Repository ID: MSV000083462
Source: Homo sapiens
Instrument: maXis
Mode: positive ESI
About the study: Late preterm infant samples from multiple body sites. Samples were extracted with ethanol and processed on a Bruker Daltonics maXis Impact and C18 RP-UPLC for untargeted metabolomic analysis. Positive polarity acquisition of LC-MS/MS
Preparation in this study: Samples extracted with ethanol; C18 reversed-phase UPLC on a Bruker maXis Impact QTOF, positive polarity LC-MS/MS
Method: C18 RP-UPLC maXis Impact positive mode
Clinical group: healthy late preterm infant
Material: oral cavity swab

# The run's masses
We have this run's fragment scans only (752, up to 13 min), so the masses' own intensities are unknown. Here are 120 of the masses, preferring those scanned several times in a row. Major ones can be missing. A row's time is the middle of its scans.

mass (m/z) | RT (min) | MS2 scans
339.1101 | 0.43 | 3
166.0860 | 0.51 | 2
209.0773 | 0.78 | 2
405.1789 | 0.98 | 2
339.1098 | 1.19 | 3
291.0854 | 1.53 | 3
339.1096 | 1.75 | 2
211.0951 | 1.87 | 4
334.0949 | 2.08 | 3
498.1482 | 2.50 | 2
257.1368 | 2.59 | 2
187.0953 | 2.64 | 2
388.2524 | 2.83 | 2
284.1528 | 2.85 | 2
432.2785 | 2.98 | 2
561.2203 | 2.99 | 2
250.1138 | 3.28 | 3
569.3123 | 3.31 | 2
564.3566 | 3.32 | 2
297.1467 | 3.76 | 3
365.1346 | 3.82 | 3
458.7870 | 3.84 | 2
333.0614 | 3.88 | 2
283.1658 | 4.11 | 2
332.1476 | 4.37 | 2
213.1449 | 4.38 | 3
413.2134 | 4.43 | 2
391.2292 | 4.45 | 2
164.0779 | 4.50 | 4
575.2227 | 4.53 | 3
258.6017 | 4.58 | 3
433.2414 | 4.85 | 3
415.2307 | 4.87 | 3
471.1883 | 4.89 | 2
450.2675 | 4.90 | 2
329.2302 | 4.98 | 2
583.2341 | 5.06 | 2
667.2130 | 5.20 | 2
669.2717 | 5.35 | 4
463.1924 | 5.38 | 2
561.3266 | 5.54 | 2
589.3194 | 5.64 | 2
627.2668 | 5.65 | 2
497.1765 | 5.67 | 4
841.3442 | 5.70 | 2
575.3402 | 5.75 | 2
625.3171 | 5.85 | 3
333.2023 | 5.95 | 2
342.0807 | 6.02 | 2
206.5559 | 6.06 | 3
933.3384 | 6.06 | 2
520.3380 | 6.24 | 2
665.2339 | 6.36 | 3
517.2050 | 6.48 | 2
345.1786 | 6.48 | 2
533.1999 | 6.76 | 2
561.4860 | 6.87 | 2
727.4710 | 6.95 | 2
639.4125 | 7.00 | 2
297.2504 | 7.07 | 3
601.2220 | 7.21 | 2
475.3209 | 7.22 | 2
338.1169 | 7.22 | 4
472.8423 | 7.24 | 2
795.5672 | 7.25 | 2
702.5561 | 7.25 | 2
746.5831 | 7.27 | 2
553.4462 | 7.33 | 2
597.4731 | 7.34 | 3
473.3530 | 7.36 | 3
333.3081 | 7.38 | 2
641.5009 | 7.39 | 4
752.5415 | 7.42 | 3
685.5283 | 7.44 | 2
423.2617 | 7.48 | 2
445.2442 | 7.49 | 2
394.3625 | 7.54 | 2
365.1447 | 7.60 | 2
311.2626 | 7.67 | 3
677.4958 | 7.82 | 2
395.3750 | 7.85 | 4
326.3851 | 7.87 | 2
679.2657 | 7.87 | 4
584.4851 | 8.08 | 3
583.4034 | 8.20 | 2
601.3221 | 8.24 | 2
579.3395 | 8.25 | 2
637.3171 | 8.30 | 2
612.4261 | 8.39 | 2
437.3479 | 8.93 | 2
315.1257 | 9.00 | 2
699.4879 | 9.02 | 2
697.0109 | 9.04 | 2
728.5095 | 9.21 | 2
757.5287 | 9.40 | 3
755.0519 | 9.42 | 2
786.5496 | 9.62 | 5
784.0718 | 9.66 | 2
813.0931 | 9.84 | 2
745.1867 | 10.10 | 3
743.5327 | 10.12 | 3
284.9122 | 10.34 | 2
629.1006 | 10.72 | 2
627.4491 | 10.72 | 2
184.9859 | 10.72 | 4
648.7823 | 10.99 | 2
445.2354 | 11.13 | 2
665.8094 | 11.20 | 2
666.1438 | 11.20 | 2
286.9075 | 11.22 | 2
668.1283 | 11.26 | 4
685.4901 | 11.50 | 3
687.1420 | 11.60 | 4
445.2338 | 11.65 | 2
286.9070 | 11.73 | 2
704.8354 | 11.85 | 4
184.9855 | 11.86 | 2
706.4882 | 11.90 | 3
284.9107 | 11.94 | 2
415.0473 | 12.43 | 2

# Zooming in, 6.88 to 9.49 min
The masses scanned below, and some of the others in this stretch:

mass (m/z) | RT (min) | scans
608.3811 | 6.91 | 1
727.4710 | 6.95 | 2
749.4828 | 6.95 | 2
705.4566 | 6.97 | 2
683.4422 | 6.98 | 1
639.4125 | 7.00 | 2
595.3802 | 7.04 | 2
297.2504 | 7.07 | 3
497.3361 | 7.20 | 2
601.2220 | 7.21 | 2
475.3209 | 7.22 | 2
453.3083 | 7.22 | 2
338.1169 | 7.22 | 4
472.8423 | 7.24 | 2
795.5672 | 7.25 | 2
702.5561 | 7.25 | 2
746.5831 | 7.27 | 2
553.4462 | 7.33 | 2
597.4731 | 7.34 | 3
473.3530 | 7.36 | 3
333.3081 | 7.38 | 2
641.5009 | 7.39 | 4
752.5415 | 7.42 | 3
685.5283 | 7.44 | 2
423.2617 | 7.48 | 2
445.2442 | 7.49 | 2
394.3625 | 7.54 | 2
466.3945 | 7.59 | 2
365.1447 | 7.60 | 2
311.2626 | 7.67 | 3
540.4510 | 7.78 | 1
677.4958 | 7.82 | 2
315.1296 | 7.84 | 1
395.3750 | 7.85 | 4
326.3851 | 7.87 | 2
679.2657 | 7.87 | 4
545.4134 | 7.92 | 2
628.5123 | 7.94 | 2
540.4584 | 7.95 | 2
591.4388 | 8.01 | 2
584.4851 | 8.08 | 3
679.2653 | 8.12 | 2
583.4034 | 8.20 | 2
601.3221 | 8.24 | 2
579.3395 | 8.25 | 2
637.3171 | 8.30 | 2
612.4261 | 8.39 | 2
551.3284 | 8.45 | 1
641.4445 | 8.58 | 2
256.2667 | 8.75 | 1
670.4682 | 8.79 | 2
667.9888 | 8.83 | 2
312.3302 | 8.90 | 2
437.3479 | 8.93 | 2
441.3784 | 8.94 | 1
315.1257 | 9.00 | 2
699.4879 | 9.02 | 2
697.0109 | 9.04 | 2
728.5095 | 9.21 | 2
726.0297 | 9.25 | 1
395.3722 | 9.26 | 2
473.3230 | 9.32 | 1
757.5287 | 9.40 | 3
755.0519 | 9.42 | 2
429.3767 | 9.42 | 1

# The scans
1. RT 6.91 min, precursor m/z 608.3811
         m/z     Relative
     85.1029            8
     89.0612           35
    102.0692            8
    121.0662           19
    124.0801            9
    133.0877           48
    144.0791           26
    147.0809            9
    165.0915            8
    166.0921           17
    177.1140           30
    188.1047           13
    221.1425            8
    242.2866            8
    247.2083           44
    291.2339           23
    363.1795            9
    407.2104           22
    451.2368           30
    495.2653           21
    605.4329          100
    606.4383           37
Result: Tentative composition C26H58NO14+. This scan alone may not settle the call.

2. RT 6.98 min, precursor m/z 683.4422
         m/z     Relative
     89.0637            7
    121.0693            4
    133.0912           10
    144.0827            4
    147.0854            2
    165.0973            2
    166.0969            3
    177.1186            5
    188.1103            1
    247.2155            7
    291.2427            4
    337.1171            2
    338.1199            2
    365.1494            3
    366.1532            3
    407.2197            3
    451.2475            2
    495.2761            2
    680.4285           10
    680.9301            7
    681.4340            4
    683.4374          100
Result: Tentative composition C35H64NaO11+. This scan alone may not settle the call.

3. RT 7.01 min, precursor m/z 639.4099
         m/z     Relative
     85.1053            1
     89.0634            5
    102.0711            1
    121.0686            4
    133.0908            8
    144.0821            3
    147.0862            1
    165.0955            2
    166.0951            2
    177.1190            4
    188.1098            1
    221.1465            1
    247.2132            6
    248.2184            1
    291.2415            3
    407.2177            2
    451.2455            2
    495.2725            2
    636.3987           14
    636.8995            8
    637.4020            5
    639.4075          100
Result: Tentative composition C33H60NaO10+. This scan alone may not settle the call.

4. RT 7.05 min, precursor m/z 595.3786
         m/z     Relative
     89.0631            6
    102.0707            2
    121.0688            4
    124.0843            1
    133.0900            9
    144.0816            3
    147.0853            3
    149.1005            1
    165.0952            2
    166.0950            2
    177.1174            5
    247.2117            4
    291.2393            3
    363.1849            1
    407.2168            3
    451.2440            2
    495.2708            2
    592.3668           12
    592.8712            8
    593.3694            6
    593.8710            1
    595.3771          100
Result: Tentative composition C31H56NaO9+. This scan alone may not settle the call.

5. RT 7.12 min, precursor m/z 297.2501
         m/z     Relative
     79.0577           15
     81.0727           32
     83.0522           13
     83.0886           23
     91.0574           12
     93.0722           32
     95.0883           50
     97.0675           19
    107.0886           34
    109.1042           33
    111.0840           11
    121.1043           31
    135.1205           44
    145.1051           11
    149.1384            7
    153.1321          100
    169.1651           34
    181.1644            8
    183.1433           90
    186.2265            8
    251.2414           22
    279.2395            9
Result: Losses from the precursor: CH2O2 to 251.2414. Small ions: 149.1384 C5H17N4O+.

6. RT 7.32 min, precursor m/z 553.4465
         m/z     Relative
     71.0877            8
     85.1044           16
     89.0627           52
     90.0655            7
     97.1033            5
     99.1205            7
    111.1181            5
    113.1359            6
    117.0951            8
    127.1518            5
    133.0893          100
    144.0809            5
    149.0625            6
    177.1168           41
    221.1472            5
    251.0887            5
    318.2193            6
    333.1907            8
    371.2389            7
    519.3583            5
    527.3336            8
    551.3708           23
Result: Tentative composition C28H61N2O8+. Another ion of the same compound would help confirm this. Much of the strong signal is not assigned to this ion.

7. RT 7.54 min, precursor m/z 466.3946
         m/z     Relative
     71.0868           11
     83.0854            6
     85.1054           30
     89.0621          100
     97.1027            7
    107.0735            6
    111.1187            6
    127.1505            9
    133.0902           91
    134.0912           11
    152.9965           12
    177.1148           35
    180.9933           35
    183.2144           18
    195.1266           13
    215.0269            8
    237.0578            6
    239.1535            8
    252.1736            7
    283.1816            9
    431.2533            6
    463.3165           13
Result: Small ions: 83.0854 C6H11+, 71.0868 C5H11+.

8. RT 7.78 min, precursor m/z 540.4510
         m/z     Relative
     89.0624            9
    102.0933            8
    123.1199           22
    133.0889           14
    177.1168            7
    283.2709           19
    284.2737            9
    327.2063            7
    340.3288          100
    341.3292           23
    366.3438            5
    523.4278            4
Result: Tentative composition C28H62NO8+. This scan alone may not settle the call.

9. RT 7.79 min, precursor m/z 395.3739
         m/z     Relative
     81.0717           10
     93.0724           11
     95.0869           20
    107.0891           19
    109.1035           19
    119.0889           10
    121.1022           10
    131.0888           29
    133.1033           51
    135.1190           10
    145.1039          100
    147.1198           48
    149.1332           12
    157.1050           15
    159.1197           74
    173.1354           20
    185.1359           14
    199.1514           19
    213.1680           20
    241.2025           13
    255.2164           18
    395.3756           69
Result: Small ions: 149.1332 C11H17+, 121.1022 C9H13+, 95.0869 C7H11+.

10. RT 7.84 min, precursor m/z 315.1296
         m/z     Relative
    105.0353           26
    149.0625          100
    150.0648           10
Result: Formula candidates: C16H19N4OS+, score 0.15.

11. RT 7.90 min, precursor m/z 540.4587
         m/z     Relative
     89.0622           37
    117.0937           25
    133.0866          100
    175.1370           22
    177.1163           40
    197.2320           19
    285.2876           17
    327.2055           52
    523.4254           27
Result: Tentative composition C32H62NO5+. This scan alone may not settle the call.

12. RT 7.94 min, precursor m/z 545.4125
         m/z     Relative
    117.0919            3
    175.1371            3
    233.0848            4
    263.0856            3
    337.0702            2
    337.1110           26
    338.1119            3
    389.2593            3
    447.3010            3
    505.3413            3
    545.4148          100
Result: Tentative composition C32H58NaO5+. Another ion of the same compound would help confirm this.

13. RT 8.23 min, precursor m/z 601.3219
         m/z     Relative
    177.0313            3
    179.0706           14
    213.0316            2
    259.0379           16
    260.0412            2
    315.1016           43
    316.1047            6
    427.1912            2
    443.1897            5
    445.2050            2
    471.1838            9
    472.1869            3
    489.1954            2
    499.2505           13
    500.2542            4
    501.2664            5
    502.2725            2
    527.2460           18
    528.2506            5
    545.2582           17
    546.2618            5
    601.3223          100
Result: Formula candidates: C30H49O12+, score 0.25. Losses from the precursor: C4H8 to 545.2582.

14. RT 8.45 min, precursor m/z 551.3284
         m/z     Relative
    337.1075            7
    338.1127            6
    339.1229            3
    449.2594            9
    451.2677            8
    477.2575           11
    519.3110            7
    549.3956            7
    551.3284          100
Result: C33H44FN2O4+; most likely C33H43FN2O4 as [M+H]+. No structure assigned. This scan alone may not settle the call. (p = 0.71).
Structure candidates for C33H43FN2O4 [M+H]+, most likely first: Cc1nc2c(cc(C3CCC(C)(C)CC3)n2C)c(-c2cc(F)c3c(c2C)CCCO3)c1C(OC(C)(C)C)C(=O)O (0.27); something else (0.73)
Annotated peaks: 551.3284 = precursor; 477.2575 = C29H34FN2O3+ (loss of C4H10O); 451.2677 = C31H35N2O+

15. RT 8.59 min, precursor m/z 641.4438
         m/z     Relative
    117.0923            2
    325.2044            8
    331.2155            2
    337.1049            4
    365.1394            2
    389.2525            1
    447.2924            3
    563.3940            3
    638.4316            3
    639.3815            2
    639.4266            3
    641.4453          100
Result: Losses from the precursor: C6H6 to 563.3940. Small ions: 117.0923 C6H13O2+.

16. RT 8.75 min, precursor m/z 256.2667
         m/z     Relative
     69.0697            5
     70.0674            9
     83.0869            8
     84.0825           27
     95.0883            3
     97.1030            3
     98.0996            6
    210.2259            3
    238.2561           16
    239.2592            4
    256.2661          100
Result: Losses from the precursor: H2O to 238.2561. Small ions: 83.0869 C6H11+.

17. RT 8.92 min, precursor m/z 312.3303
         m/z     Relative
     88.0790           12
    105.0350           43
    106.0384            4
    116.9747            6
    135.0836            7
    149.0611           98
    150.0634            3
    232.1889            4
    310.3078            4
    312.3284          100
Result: Tentative composition C20H42NO+. This scan alone may not settle the call. Much of the strong signal is not assigned to this ion.

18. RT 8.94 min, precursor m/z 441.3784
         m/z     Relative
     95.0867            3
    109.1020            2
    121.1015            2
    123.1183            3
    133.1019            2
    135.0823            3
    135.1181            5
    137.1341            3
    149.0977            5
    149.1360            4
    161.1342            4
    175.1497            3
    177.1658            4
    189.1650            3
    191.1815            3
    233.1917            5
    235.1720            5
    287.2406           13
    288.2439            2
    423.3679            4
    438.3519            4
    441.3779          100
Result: Losses from the precursor: H2O to 423.3679. Small ions: 121.1015 C9H13+, 109.1020 C8H13+, 95.0867 C7H11+.

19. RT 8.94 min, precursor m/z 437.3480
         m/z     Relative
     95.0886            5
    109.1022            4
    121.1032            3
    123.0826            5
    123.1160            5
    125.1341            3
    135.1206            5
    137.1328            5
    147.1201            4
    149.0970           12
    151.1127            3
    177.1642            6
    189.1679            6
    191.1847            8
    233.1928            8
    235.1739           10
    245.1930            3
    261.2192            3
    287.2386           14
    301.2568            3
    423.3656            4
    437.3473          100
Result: Small ions: 151.1127 C10H15O+, 137.1328 C10H17+, 109.1022 C8H13+.

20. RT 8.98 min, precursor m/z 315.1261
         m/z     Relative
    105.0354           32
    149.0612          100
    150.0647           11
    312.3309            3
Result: Tentative composition C18H19O5+. This scan alone may not settle the call. Much of the strong signal is not assigned to this ion.

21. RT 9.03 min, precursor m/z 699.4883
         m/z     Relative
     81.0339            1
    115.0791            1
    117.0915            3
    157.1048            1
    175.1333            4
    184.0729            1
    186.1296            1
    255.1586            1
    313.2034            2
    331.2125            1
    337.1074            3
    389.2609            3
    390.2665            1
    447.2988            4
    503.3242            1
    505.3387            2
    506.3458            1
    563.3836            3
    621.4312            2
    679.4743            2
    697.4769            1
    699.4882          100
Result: Tentative composition C39H72O8P+. Another ion of the same compound would help confirm this.

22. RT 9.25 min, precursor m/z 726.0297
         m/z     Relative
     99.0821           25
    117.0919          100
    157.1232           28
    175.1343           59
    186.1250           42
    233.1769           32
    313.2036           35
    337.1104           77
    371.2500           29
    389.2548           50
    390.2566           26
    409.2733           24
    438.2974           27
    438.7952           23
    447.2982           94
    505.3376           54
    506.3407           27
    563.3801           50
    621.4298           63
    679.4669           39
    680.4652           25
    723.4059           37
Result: Small ions: 157.1232 C9H17O2+.

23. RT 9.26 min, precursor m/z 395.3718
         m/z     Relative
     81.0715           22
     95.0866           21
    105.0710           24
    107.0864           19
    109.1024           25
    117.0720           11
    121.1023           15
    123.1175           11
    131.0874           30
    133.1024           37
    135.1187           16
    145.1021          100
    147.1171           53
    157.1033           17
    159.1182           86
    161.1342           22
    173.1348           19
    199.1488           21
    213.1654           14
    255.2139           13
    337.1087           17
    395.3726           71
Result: Small ions: 123.1175 C9H15+, 121.1023 C9H13+, 109.1024 C8H13+, 107.0864 C8H11+, 95.0866 C7H11+.

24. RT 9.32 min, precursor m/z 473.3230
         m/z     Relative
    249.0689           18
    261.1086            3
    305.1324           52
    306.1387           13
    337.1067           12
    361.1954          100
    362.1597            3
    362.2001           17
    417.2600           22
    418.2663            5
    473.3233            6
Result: Formula candidates: C24H45N2O7+, score 0.12. Losses from the precursor: C4H8 to 417.2600.

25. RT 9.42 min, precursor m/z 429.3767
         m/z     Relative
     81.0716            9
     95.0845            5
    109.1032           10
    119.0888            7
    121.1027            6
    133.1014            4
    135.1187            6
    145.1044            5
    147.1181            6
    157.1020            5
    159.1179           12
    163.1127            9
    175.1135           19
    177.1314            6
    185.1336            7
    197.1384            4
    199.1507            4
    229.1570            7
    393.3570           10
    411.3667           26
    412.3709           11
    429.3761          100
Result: Composition C29H49O2+; not identified further. This scan alone may not settle the call.

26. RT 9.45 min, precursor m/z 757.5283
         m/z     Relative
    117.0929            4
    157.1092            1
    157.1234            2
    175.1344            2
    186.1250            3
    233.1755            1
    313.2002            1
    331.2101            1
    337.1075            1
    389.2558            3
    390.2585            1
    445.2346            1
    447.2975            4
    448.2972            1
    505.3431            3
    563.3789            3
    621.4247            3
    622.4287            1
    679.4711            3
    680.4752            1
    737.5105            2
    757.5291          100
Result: Tentative composition C42H75N2NaO6P+. Another ion of the same compound would help confirm this. (p = 0.87).
Annotated peaks: 757.5291 = precursor; 679.4711 = C36H69N2NaO6P+ (loss of C6H6); 157.1234 = C9H17O2+

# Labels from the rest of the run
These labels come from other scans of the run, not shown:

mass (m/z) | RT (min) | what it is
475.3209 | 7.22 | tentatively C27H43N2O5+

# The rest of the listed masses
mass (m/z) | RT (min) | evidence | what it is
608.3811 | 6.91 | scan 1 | tentatively C26H58NO14+
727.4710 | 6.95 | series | probably a PEG-type polymer or detergent, in a series 44.026 Da apart in neutral mass
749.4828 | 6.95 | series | probably a PEG-type polymer or detergent, in a series 44.026 Da apart in neutral mass
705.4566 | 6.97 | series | probably a PEG-type polymer or detergent, in a series 44.026 Da apart in neutral mass
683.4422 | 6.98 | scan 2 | tentatively C35H64NaO11+, in a PEG-type series, so probably a contaminant
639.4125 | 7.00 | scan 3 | tentatively C33H60NaO10+
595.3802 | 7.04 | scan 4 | tentatively C31H56NaO9+
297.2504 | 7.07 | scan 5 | unknown
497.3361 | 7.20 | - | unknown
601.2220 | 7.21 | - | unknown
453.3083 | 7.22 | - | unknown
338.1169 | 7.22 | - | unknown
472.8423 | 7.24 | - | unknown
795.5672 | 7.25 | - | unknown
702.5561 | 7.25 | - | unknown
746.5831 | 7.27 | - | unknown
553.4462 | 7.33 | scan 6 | tentatively C28H61N2O8+ (the spectrum may be mixed)
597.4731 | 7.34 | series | probably a PEG-type polymer or detergent, in a series 44.026 Da apart in neutral mass
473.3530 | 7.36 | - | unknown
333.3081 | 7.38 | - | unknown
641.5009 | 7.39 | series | probably a PEG-type polymer or detergent, in a series 44.026 Da apart in neutral mass
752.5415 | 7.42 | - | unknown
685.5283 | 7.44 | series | probably a PEG-type polymer or detergent, in a series 44.026 Da apart in neutral mass
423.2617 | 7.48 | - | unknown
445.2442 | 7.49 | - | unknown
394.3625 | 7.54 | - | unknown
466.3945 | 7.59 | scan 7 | unknown
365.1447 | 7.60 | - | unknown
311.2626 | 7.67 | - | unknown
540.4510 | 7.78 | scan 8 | tentatively C28H62NO8+
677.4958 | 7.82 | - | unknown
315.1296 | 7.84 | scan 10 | unknown
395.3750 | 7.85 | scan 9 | unknown
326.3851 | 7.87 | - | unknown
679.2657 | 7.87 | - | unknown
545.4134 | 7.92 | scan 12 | tentatively C32H58NaO5+
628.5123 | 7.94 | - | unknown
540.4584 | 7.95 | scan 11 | tentatively C32H62NO5+
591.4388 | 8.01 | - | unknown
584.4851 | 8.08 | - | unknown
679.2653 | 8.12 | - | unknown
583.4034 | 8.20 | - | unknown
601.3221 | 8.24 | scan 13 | unknown
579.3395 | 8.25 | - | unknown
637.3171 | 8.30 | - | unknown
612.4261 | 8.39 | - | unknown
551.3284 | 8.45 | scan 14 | probably C33H43FN2O4 [M+H]+
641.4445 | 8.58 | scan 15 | unknown
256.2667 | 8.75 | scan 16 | unknown
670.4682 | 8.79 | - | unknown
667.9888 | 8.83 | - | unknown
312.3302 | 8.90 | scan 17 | tentatively C20H42NO+ (the spectrum may be mixed)
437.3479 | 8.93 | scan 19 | unknown
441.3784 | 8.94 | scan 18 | unknown
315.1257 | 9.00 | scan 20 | tentatively C18H19O5+ (the spectrum may be mixed)
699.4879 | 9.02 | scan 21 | tentatively C39H72O8P+
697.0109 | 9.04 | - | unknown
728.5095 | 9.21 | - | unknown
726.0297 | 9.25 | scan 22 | unknown
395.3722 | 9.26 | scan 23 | unknown
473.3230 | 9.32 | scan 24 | unknown
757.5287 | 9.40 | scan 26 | tentatively C42H75N2NaO6P+
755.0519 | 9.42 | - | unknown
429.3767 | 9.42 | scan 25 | probably C29H49O2+